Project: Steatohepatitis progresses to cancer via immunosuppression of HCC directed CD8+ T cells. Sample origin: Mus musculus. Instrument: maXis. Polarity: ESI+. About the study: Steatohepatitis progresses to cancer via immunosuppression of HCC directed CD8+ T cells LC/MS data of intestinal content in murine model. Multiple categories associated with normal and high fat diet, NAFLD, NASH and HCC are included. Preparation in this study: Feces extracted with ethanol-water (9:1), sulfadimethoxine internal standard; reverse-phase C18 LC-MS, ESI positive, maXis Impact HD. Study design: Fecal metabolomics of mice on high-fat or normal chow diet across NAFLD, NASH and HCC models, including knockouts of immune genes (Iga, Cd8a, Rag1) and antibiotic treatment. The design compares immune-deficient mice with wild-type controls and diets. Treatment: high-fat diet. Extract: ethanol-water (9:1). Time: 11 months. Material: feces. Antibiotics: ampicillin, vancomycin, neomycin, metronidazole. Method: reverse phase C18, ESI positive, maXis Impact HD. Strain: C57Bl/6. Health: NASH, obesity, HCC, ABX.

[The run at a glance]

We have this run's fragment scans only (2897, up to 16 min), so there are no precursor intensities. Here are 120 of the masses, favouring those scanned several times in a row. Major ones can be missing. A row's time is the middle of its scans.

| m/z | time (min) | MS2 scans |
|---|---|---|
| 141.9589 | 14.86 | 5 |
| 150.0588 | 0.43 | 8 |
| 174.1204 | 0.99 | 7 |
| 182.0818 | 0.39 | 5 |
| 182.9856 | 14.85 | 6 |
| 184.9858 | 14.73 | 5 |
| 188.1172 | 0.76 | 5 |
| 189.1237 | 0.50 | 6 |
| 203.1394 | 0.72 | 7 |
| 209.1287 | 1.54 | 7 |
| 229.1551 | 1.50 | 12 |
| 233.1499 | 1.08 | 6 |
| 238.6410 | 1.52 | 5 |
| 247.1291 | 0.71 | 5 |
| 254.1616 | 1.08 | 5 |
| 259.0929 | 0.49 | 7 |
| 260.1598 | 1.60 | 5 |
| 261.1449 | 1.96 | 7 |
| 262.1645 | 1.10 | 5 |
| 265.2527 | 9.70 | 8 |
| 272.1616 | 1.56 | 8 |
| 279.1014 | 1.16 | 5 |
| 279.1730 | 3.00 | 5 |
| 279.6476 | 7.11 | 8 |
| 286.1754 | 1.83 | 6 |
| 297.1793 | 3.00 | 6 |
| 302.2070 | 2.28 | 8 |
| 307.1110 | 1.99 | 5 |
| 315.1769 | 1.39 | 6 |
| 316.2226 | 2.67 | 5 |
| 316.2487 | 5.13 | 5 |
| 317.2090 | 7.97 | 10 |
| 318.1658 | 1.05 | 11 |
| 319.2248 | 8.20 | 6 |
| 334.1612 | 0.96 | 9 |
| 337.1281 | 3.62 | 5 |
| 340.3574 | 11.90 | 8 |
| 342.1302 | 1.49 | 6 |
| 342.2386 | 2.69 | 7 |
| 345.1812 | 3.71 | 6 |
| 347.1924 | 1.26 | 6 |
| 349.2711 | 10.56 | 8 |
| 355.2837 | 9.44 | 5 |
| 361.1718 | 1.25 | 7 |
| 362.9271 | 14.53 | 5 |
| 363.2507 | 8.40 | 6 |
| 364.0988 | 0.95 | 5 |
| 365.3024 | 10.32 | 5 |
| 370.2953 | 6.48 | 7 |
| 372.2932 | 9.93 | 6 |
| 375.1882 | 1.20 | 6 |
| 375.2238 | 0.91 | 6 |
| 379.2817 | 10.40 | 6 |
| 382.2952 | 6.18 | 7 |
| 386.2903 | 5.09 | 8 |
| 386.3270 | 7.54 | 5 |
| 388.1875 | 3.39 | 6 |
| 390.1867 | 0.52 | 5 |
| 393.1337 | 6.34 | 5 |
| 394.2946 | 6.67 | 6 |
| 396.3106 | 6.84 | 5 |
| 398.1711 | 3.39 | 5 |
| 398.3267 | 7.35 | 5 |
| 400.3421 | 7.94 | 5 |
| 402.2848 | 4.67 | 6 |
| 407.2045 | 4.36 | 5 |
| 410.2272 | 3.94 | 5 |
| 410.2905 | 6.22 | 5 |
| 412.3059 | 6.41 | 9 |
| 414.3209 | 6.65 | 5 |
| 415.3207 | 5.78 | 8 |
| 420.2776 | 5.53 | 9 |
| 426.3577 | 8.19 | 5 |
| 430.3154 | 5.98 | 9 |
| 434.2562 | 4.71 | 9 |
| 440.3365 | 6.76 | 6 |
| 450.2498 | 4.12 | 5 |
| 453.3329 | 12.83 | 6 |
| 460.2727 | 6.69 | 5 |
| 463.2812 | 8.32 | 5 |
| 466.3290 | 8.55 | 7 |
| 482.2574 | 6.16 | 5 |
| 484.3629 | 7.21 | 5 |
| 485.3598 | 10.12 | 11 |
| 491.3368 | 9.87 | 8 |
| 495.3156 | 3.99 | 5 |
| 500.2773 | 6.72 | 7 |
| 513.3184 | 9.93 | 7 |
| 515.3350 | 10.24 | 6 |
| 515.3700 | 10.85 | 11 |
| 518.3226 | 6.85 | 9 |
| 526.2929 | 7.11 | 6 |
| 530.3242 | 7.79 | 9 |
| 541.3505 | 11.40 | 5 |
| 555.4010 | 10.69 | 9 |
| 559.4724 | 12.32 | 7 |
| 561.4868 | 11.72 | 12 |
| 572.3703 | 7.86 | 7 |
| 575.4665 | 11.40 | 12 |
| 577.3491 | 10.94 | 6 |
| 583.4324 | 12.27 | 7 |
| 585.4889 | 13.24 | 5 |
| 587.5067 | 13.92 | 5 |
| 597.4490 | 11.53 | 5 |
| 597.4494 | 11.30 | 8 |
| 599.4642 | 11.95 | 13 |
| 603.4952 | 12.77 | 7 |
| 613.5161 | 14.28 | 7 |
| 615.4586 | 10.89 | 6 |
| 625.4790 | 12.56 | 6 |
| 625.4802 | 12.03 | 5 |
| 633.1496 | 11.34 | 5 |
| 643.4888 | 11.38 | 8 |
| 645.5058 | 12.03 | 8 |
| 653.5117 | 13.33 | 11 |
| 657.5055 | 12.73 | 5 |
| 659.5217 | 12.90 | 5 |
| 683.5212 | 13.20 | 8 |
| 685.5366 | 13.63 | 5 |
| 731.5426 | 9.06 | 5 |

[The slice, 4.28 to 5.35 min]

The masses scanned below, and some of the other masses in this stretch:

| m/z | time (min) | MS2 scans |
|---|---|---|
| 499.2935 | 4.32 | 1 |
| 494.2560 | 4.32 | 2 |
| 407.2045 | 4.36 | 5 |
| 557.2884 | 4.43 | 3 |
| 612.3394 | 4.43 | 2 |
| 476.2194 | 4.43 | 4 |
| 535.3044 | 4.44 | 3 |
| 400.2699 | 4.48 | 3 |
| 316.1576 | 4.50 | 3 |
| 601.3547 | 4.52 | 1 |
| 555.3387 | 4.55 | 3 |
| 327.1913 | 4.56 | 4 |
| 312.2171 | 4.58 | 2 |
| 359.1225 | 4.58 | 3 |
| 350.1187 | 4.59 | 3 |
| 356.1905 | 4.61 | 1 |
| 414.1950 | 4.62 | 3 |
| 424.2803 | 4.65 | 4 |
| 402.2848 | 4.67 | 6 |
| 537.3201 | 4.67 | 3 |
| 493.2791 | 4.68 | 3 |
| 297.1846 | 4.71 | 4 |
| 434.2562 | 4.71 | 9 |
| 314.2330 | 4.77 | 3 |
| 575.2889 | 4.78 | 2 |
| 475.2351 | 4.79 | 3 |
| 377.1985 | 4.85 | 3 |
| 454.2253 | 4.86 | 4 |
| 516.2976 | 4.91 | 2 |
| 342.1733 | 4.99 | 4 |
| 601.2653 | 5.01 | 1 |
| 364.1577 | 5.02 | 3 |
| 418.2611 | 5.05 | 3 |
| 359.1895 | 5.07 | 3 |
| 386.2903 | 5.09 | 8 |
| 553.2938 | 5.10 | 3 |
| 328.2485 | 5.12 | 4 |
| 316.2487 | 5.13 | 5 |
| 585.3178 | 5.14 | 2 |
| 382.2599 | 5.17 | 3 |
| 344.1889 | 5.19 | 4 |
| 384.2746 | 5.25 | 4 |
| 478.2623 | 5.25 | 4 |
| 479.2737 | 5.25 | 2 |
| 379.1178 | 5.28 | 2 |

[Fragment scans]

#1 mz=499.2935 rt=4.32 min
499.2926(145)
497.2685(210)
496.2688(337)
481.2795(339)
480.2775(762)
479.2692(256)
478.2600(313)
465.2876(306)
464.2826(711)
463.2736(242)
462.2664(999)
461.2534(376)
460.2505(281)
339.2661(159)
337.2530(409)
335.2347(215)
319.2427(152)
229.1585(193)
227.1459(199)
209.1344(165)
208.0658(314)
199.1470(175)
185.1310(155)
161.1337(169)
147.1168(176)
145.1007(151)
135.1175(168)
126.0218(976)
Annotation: Tentative composition C26H44NO6S+. What was isolated is the M+1 isotope of that ion.

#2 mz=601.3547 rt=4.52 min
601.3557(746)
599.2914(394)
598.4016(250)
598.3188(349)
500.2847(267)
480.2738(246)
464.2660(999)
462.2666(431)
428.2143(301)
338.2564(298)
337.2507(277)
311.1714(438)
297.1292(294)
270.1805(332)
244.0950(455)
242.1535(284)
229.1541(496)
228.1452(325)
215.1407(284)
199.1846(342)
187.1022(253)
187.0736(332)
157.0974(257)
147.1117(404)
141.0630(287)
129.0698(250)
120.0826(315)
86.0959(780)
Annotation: Small ions: 157.0974 C7H13N2O2+, 129.0698 C10H9+.

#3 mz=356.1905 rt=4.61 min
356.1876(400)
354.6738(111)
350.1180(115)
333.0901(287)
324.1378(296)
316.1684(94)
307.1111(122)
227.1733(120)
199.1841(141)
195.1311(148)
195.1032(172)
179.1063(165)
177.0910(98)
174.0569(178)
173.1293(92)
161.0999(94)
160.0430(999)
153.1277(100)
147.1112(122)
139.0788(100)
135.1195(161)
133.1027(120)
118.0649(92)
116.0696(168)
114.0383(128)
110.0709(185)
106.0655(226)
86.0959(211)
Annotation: Small ions: 153.1277 C10H17O+, 118.0649 C8H8N+, 110.0709 C5H8N3+, 106.0655 C7H8N+.

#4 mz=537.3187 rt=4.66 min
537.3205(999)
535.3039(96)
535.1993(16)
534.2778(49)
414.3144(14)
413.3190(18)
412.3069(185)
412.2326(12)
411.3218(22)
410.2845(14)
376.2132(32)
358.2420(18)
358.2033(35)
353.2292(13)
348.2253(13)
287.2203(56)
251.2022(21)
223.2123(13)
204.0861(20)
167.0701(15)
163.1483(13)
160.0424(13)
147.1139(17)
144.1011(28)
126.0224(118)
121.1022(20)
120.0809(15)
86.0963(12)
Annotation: Ion C25H49N2O8S+, likely [M+H]+ of C25H48N2O8S; structure open. Estimated probability 0.90. Likely class: Fatty Acyls.
Chance of each structure for C25H48N2O8S [M+H]+:
  C[N+](C)(C)CC(CC(=O)[O-])OC(=O)CCCCCCCCCCCCCCC(=O)NCCS(=O)(=O)O (in silico): 19%
  not listed: 81%
Annotated peaks:
  537.3205 C25H49N2O8S+ precursor
  413.3190 C23H45N2O2S+
  412.3069 C23H42NO5+
  411.3218 C23H43N2O4+
  358.2420 C19H36NO3S+
  353.2292 C15H33N2O7+
  204.0861 C8H14NO5+
  167.0701 C9H11O3+
  163.1483 C12H19+
  160.0424 C6H10NO2S+
  144.1011 C7H14NO2+
  126.0224 C2H8NO3S+
  121.1022 C9H13+
  120.0809 C8H10N+
  86.0963 C5H12N+

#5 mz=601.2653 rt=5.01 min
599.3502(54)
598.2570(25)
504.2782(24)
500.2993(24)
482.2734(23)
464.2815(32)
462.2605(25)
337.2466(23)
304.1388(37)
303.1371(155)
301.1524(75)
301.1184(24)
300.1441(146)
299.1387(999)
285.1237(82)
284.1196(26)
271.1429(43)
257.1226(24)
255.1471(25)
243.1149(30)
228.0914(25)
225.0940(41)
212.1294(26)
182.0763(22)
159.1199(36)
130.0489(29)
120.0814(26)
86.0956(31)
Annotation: Ion C33H37N4O7+, likely [M+H]+ of C33H36N4O7; structure open. Estimated probability 0.90. Likely class: Tetrapyrroles and derivatives.
Annotated peaks:
  299.1387 C17H19N2O3+
  285.1237 C16H17N2O3+

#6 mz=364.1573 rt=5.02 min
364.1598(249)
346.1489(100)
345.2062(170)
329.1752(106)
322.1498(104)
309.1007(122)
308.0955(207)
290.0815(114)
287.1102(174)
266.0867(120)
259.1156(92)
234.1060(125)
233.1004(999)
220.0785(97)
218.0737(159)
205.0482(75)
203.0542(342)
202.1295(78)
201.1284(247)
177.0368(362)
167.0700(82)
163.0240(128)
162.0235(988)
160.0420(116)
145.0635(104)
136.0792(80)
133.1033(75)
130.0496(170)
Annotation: Precursor loses C4H8 to 308.0955. Small ions: 130.0496 C5H8NO3+.

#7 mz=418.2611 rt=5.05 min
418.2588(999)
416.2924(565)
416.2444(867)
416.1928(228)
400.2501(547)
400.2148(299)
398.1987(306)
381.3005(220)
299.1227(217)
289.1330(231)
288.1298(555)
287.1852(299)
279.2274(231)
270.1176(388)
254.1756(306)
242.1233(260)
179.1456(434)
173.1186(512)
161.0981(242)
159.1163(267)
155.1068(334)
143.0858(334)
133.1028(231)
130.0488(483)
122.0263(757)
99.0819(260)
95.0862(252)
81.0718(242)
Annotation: Precursor loses H2O to 400.2501. Small ions: 155.1068 C9H15O2+, 143.0858 C11H11+.

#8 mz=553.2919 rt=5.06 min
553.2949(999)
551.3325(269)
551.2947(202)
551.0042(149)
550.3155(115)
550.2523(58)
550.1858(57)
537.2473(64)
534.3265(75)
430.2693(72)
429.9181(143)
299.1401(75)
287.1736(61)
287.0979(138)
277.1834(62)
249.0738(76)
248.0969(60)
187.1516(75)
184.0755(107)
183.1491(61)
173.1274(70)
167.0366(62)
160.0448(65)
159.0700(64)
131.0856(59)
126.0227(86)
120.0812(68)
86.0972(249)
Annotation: Small ions: 131.0856 C10H11+, 120.0812 C8H10N+.

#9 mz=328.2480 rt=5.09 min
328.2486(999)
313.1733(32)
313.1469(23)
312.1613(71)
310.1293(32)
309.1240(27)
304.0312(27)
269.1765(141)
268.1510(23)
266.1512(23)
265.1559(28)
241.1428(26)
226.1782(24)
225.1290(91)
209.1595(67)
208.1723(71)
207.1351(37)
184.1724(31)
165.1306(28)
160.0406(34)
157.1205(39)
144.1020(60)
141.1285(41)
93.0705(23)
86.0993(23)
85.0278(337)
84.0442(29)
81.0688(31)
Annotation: The ion is C18H34NO4+.

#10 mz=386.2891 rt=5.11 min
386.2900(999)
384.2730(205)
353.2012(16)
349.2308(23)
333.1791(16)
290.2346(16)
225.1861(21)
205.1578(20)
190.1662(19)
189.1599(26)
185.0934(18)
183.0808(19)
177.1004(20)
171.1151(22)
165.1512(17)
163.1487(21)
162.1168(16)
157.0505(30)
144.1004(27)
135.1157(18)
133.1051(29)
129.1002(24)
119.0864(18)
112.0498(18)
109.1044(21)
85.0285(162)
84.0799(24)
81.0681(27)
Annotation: Tentative composition C21H40NO5+. This scan alone may not settle the call.

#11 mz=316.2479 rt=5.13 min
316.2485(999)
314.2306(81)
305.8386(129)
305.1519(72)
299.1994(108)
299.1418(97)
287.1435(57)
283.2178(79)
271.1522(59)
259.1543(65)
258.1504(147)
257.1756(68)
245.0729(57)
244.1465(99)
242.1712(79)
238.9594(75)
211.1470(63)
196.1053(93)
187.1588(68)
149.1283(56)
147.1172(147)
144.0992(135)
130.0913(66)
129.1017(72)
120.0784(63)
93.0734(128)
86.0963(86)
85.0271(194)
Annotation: Tentative composition C17H34NO4+. This scan alone may not settle the call.

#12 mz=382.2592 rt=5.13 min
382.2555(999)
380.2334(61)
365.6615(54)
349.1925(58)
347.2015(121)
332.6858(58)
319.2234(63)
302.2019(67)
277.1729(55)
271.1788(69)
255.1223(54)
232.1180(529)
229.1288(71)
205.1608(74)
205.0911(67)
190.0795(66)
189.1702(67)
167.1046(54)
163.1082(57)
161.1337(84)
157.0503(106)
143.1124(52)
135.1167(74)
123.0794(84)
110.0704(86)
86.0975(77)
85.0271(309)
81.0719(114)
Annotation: Small ions: 163.1082 C6H15N2O3+, 135.1167 C10H15+.

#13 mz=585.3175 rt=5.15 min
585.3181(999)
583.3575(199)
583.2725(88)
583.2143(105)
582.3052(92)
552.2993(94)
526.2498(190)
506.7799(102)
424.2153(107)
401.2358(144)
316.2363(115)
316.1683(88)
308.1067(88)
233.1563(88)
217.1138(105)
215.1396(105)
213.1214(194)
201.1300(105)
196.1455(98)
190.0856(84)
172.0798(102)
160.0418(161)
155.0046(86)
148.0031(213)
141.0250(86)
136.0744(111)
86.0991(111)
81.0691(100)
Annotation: Tentative composition C27H50N2NaO8S+. Another ion of the same compound would help confirm this. Estimated probability 0.62.
Annotated peaks:
  585.3181 C27H50N2NaO8S+ precursor
  401.2358 C21H37O5S+
  233.1563 C12H25O2S+
  215.1396 C10H19N2O3+
  213.1214 C8H18N2NaO3+
  201.1300 C11H21OS+
  190.0856 C11H12NO2+
  172.0798 C8H14NOS+
  160.0418 C6H10NO2S+
  155.0046 C6H5NO2S+•
  141.0250 C6H7NOS+•
  81.0691 C6H9+

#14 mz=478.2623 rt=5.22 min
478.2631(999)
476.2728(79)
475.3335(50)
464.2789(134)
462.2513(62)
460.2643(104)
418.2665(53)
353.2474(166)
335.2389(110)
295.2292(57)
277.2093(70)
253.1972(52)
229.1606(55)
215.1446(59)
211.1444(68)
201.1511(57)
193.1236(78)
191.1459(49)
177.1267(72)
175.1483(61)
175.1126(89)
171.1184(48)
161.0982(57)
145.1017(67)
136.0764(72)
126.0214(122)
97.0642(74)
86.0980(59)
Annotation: The ion is C26H40NO5S+. This scan alone may not settle the call.

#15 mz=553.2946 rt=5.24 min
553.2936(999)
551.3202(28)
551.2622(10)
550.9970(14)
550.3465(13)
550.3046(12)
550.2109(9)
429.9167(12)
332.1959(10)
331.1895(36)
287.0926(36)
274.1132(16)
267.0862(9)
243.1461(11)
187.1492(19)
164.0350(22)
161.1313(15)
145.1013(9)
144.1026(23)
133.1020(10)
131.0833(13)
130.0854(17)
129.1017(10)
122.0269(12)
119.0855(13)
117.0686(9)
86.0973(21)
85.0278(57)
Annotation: Small ions: 145.1013 C11H13+, 119.0855 C9H11+.

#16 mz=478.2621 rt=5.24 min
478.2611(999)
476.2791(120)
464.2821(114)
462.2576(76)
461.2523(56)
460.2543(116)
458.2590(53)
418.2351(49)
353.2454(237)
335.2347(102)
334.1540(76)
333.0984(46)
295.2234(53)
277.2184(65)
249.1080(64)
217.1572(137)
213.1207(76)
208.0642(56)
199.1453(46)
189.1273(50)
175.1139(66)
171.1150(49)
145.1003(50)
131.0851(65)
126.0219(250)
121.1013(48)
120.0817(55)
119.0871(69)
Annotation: The ion is C26H40NO5S+.

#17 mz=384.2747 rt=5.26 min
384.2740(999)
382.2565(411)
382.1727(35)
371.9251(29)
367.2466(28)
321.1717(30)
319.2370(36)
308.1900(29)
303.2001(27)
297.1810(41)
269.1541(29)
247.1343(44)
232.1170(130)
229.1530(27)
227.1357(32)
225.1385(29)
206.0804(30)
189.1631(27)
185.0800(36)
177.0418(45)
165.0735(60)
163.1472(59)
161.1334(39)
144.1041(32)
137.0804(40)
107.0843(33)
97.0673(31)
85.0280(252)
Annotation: Tentative composition C21H38NO5+. This scan alone may not settle the call.

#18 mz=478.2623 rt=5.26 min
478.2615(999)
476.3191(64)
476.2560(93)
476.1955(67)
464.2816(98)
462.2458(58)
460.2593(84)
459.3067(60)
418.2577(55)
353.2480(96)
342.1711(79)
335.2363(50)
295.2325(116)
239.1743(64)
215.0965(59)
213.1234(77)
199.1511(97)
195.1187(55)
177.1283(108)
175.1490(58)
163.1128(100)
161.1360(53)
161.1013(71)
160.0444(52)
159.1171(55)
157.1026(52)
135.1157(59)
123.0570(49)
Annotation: The ion is C26H40NO5S+. This scan alone may not settle the call.

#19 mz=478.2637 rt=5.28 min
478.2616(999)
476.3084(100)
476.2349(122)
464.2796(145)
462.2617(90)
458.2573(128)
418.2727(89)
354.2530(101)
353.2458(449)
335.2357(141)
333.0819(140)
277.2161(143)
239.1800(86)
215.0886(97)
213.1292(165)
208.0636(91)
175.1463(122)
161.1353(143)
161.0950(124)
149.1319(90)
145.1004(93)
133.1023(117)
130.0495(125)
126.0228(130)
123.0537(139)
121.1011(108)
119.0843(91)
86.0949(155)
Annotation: Tentative composition C26H40NO5S+. This scan alone may not settle the call.

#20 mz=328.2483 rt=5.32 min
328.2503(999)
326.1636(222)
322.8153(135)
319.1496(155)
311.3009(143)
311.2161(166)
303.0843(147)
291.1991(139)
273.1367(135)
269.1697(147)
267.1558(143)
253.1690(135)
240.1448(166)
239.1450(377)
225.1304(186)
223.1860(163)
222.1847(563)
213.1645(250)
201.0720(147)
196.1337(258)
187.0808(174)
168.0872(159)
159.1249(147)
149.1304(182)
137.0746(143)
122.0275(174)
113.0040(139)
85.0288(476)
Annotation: Tentative composition C18H34NO4+. Some main peaks are unassigned, so the spectrum may be mixed.

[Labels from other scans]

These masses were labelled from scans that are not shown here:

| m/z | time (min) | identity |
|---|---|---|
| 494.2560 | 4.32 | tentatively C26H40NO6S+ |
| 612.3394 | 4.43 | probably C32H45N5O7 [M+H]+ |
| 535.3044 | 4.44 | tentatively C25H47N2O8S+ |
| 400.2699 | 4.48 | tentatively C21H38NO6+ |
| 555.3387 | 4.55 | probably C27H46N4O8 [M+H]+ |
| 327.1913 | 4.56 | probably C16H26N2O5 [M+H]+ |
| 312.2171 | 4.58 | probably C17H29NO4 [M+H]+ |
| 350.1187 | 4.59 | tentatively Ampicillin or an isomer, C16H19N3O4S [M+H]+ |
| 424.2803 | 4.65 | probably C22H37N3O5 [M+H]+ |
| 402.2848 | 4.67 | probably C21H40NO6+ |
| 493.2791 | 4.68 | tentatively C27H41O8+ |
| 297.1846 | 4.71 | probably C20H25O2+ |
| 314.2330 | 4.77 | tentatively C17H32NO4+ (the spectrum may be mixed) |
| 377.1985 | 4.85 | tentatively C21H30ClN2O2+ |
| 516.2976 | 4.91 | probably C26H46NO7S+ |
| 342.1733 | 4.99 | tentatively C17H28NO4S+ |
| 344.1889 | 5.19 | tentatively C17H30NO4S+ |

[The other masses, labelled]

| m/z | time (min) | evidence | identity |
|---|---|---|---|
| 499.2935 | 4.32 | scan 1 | perhaps an isotope peak of C26H44NO6S+ |
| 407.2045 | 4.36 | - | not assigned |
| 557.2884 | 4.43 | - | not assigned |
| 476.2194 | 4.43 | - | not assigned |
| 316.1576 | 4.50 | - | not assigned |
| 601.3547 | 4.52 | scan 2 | not assigned |
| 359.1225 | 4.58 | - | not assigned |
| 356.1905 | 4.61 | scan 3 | not assigned |
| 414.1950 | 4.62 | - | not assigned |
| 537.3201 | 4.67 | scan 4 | probably C25H48N2O8S [M+H]+ |
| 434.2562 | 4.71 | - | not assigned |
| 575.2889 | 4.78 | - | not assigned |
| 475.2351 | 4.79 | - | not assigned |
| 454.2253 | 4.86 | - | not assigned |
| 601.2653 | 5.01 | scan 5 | probably C33H36N4O7 [M+H]+ |
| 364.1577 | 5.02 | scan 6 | not assigned |
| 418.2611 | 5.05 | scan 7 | not assigned |
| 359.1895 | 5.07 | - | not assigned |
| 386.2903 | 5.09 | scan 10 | tentatively C21H40NO5+ |
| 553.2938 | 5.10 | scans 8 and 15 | not assigned |
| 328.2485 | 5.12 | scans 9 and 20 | probably C18H34NO4+ |
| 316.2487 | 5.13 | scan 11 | tentatively C17H34NO4+ |
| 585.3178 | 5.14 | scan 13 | tentatively C27H50N2NaO8S+ |
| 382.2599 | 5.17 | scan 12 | not assigned |
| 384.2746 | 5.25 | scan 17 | tentatively C21H38NO5+ |
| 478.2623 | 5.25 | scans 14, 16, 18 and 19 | probably C26H40NO5S+ |
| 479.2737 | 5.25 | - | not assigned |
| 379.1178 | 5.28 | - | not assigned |